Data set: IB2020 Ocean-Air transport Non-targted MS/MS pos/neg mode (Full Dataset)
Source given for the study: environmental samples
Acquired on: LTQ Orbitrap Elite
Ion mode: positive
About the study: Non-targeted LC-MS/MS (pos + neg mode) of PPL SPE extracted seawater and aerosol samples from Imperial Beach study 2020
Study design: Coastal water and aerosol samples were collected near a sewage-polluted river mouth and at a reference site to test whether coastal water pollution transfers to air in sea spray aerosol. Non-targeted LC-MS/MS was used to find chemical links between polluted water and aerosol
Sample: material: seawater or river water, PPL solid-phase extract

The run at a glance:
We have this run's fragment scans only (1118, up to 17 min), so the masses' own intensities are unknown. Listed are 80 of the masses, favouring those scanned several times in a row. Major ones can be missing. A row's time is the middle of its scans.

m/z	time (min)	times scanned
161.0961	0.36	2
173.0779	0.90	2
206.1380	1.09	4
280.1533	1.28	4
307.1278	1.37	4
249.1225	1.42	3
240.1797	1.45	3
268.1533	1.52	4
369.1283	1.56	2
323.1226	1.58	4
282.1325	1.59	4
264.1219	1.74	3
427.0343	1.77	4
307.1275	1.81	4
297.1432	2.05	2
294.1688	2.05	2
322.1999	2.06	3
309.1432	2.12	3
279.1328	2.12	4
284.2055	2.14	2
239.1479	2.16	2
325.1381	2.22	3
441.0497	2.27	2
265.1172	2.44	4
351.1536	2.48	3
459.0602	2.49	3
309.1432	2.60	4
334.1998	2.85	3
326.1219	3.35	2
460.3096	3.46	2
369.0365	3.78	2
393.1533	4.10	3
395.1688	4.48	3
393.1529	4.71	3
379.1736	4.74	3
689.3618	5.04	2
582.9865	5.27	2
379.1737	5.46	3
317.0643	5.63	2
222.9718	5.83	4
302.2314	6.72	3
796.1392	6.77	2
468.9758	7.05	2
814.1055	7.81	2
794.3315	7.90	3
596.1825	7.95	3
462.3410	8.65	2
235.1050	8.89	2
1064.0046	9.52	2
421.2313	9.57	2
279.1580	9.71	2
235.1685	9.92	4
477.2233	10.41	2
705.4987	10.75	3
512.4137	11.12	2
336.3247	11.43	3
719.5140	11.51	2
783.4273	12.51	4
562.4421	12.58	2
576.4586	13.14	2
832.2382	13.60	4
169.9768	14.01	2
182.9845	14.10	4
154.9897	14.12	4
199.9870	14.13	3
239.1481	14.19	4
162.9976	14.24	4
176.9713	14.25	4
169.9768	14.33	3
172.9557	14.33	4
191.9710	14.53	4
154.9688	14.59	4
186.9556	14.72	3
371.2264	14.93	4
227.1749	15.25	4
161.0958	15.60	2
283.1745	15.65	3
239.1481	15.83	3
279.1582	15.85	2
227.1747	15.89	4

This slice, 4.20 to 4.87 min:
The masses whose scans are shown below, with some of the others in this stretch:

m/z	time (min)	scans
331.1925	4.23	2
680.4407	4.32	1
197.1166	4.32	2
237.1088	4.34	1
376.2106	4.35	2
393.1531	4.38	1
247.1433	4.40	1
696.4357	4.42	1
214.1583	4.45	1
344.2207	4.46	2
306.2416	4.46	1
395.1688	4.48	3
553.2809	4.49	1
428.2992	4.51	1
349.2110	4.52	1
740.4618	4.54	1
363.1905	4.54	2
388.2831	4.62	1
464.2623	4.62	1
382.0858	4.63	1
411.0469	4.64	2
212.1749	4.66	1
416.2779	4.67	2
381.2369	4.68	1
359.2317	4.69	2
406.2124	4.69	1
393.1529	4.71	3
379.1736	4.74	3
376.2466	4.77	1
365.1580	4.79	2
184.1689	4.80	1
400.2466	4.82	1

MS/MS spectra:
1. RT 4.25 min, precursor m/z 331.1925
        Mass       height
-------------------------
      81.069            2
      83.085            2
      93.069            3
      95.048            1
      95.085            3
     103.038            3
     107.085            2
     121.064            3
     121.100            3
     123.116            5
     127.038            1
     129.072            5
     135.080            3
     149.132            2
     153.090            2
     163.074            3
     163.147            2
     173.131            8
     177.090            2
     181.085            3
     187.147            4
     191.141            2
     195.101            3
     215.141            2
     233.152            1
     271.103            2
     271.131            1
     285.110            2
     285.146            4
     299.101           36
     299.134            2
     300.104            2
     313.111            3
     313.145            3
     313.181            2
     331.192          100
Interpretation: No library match. No formula scored well. Fragments with one fitting formula: 173.131 C13H17+, 153.090 C9H13O2+, 149.132 C11H17+, 123.116 C9H15+, 121.100 C9H13+, 121.064 C8H9O+, 107.085 C8H11+, 103.038 C4H7O3+, 95.085 C7H11+, 93.069 C7H9+, 81.069 C6H9+.

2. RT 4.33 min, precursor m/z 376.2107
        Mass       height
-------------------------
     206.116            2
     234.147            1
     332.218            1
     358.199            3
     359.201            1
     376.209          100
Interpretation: Likely formula C21H29NO5 ([M+H]+, ion C21H30NO5+).
Fragment ions:
206.116 C12H16NO2+
234.147 C14H20NO2+
358.199 C21H28NO4+ (loss of H2O)
376.209 C21H30NO5+ precursor
Possible structures for C21H29NO5 [M+H]+ (probability):
CCC1C2C(CCCN3C(C4CCC(=O)O4)CCC23)OC12C=C(C)C(=O)O2: 0.46
none of these: 0.54

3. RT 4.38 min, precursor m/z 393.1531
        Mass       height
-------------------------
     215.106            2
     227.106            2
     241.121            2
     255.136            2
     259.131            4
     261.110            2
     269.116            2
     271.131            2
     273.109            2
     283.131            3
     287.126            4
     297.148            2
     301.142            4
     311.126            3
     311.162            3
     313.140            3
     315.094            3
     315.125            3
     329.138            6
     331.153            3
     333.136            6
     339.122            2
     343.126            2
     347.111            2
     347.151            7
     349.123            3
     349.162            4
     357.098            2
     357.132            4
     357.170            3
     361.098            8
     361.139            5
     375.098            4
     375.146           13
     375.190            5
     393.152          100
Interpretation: Likely formula C20H24O8 ([M+H]+, ion C20H25O8+).

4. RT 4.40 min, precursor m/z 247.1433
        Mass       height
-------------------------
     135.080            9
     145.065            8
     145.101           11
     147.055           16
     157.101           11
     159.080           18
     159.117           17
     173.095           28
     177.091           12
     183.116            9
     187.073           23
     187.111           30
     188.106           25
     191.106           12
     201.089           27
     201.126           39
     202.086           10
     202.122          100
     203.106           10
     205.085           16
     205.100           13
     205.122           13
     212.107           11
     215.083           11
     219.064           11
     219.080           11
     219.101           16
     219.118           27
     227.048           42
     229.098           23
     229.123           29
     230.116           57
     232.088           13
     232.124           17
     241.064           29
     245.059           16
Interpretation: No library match. No formula scored well. Mass differences fit NH3 to 230.116, CH3NO to 202.122. Fragments with one fitting formula: 157.101 C12H13+.

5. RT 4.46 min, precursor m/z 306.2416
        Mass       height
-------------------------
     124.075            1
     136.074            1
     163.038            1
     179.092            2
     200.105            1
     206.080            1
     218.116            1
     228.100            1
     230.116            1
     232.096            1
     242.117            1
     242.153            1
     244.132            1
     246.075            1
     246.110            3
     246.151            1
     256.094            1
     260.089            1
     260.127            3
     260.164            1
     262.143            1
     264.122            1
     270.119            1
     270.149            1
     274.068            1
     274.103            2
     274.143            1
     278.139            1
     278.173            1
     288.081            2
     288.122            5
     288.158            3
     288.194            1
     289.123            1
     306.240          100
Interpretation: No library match. No formula scored well. Fragments with one fitting formula: 136.074 C8H10NO+, 124.075 C7H10NO+. Commonly read as 136.074 (tyrosine immonium), though other structures fit.

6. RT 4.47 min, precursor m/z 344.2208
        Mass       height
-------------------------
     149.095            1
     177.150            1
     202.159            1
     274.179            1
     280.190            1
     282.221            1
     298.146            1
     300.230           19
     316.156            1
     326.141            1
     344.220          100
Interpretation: Best ion formula, uncertain: C21H30NO3+.
Fragment ions:
280.190 C16H26NO3+ (loss of C5H4)
300.230 C20H30NO+ (loss of CO2)
344.220 C21H30NO3+ precursor
Possible structures for C21H29NO3 [M+H]+ (probability):
CCc1cc(CCC2(C3CCCC3)CC(O)=CC(=O)O2)cc(CC)n1: 0.10
none of these: 0.90

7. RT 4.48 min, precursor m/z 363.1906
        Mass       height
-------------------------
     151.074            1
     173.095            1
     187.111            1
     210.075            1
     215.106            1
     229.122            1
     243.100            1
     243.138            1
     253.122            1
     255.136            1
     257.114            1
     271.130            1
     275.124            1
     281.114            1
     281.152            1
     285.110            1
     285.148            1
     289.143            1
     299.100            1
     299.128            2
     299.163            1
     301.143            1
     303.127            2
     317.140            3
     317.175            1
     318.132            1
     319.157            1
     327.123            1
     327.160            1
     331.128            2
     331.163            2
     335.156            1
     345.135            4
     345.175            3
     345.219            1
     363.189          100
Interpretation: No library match. No formula scored well. Mass differences fit CH4O to 331.163, C2H7N to 318.132. Fragments with one fitting formula: 151.074 C9H11O2+.

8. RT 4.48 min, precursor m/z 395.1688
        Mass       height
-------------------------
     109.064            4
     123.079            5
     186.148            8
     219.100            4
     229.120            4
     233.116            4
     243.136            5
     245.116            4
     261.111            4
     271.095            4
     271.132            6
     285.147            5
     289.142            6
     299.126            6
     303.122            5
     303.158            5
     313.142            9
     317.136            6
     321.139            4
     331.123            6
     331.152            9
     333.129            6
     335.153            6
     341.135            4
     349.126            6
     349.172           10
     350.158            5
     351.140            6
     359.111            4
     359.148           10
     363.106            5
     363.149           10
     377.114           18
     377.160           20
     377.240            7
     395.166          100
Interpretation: Ion formula C20H27O8+; adduct and structure open. This scan alone may not settle the call.

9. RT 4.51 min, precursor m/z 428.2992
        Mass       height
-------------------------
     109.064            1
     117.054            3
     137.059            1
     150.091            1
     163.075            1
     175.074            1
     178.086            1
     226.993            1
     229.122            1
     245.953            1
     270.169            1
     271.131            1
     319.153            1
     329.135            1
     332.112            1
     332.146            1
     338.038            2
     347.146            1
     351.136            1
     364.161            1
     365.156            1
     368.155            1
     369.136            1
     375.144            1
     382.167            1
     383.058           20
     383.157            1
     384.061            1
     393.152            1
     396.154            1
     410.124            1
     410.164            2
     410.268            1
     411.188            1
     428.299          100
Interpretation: Best ion formula, uncertain: C23H42NO6+. The call may need more than this one scan.

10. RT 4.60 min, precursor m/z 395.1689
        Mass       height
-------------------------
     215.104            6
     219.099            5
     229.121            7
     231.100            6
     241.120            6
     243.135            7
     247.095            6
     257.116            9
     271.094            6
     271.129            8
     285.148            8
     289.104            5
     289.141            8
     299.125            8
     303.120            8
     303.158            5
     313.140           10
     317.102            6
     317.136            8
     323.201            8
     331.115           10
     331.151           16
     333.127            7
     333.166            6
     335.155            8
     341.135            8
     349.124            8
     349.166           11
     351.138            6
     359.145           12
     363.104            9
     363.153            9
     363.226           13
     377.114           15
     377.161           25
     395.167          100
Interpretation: Likely formula C20H26O8 ([M+H]+, ion C20H27O8+).

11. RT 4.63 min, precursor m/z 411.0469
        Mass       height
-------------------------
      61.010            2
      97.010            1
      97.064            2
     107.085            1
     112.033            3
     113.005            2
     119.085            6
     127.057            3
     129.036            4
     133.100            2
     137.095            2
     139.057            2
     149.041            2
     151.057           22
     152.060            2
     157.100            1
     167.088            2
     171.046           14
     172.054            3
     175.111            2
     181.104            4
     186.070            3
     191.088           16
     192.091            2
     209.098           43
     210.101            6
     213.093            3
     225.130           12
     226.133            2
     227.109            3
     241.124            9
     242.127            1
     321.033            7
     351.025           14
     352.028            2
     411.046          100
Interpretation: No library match. Formula candidates: C16H20BrN4O2S+ 0.67; C19H20ClO4S2+ 0.08. If right, neutral C16H19BrN4O2S, [M+H]+. Assuming C16H20BrN4O2S+: peaks explained: 351.025 C14H16BrN4S+, 321.033 C13H14BrN4O+, 227.109 C12H19O2S+, 213.093 C11H17O2S+, 209.098 C12H17OS+, 191.088 C12H15S+, 181.104 C11H17S+, 175.111 C12H15O+, 171.046 C8H11O2S+, 167.088 C10H15S+, 151.057 C9H11S+, 149.041 C9H9S+, 139.057 C8H11S+, 137.095 C9H13O+, 129.036 C6H9OS+, 127.057 C7H11S+, 119.085 C9H11+, 113.005 C5H5OS+, 61.010 C2H5S+. Mass differences fit C2H4O2 to 351.025.

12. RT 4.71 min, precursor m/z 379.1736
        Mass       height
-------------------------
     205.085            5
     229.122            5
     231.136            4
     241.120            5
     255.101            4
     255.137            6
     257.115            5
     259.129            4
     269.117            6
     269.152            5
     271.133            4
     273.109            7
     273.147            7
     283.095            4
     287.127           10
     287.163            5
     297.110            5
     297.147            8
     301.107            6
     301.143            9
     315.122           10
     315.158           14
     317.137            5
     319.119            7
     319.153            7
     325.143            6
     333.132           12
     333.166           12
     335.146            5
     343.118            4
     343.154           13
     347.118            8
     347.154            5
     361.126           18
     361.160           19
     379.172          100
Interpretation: Likely formula C20H26O7 ([M+H]+, ion C20H27O7+).

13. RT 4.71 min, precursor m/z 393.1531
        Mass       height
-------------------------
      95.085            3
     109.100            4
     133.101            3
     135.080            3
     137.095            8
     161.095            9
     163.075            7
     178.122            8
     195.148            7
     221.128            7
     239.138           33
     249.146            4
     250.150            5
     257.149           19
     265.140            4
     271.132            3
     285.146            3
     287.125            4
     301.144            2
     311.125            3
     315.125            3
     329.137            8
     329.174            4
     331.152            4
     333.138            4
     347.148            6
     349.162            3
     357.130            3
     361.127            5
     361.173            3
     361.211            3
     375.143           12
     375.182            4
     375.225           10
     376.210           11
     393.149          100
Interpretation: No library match. No formula scored well. Mass differences fit CH4O to 361.127, CH2O2 to 347.148, CH2O2 + H2O to 329.137. Fragments with one fitting formula: 137.095 C9H13O+, 135.080 C9H11O+, 133.101 C10H13+, 109.100 C8H13+, 95.085 C7H11+.

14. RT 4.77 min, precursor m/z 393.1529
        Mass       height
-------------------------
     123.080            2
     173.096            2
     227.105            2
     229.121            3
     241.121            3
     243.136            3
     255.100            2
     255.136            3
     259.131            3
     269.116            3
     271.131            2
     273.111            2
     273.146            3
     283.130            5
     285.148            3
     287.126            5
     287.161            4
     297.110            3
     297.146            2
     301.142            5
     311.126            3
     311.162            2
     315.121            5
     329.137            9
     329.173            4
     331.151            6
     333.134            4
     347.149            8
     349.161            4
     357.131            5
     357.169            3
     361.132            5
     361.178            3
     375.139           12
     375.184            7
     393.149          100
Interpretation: Likely formula C20H24O8 ([M+H]+, ion C20H25O8+).
Fragment ions:
123.080 C8H11O+
173.096 C12H13O+
227.105 C15H15O2+
229.121 C15H17O2+
241.121 C16H17O2+
243.136 C16H19O2+
255.100 C16H15O3+
255.136 C17H19O2+
259.131 C16H19O3+
269.116 C17H17O3+
271.131 C17H19O3+
273.111 C16H17O4+
273.146 C17H21O3+
283.130 C18H19O3+
287.126 C17H19O4+
287.161 C18H23O3+
297.110 C18H17O4+
297.146 C19H21O3+ (loss of CH4O5)
301.142 C18H21O4+ (loss of C2H4O4)
311.126 C19H19O4+
315.121 C18H19O5+ (loss of C2H6O3)
331.151 C19H23O5+ (loss of CH2O3)
349.161 C19H25O6+ (loss of CO2)
357.131 C20H21O6+ (loss of 2 H2O)
393.149 C20H25O8+ precursor

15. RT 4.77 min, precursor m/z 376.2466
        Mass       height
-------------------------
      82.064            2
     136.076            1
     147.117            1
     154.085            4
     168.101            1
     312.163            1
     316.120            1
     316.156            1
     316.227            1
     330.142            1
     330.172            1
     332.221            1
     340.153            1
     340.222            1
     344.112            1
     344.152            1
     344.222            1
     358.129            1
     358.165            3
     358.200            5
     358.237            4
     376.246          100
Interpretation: Ion formula C22H34NO4+; adduct and structure open. This scan alone may not settle the call.

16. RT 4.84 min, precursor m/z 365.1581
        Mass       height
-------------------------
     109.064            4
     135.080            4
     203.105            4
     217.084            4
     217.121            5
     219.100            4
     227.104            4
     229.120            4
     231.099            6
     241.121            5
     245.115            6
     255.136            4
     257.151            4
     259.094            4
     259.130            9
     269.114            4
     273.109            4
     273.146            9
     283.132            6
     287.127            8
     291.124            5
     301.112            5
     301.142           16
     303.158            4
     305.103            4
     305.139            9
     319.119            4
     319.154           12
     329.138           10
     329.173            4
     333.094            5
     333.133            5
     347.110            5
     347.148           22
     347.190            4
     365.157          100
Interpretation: Likely formula C19H24O7 ([M+H]+, ion C19H25O7+).

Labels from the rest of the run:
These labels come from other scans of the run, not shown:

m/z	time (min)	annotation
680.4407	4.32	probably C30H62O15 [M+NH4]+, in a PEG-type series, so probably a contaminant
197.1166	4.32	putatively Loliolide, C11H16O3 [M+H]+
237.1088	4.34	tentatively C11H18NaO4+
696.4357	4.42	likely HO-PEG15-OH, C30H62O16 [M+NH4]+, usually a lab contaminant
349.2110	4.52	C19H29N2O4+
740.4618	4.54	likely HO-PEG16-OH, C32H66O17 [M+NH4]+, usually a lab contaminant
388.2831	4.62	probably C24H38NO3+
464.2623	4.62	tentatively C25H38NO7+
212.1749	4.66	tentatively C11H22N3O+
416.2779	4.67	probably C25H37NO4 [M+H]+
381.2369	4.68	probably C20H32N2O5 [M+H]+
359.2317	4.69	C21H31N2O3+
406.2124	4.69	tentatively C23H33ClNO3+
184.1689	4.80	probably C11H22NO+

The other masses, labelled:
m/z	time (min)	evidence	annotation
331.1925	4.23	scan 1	no label
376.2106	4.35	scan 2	probably C21H29NO5 [M+H]+
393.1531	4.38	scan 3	probably C20H24O8 [M+H]+
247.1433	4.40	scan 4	no label
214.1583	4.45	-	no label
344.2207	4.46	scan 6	tentatively C21H30NO3+
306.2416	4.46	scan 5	no label
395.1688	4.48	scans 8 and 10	probably C20H26O8 [M+H]+
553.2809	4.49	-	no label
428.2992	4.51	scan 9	tentatively C23H42NO6+
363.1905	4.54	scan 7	no label
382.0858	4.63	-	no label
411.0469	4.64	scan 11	no label
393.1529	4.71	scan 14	probably C20H24O8 [M+H]+
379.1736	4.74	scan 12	probably C20H26O7 [M+H]+
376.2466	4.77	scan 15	probably C22H34NO4+
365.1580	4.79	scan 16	probably C19H24O7 [M+H]+
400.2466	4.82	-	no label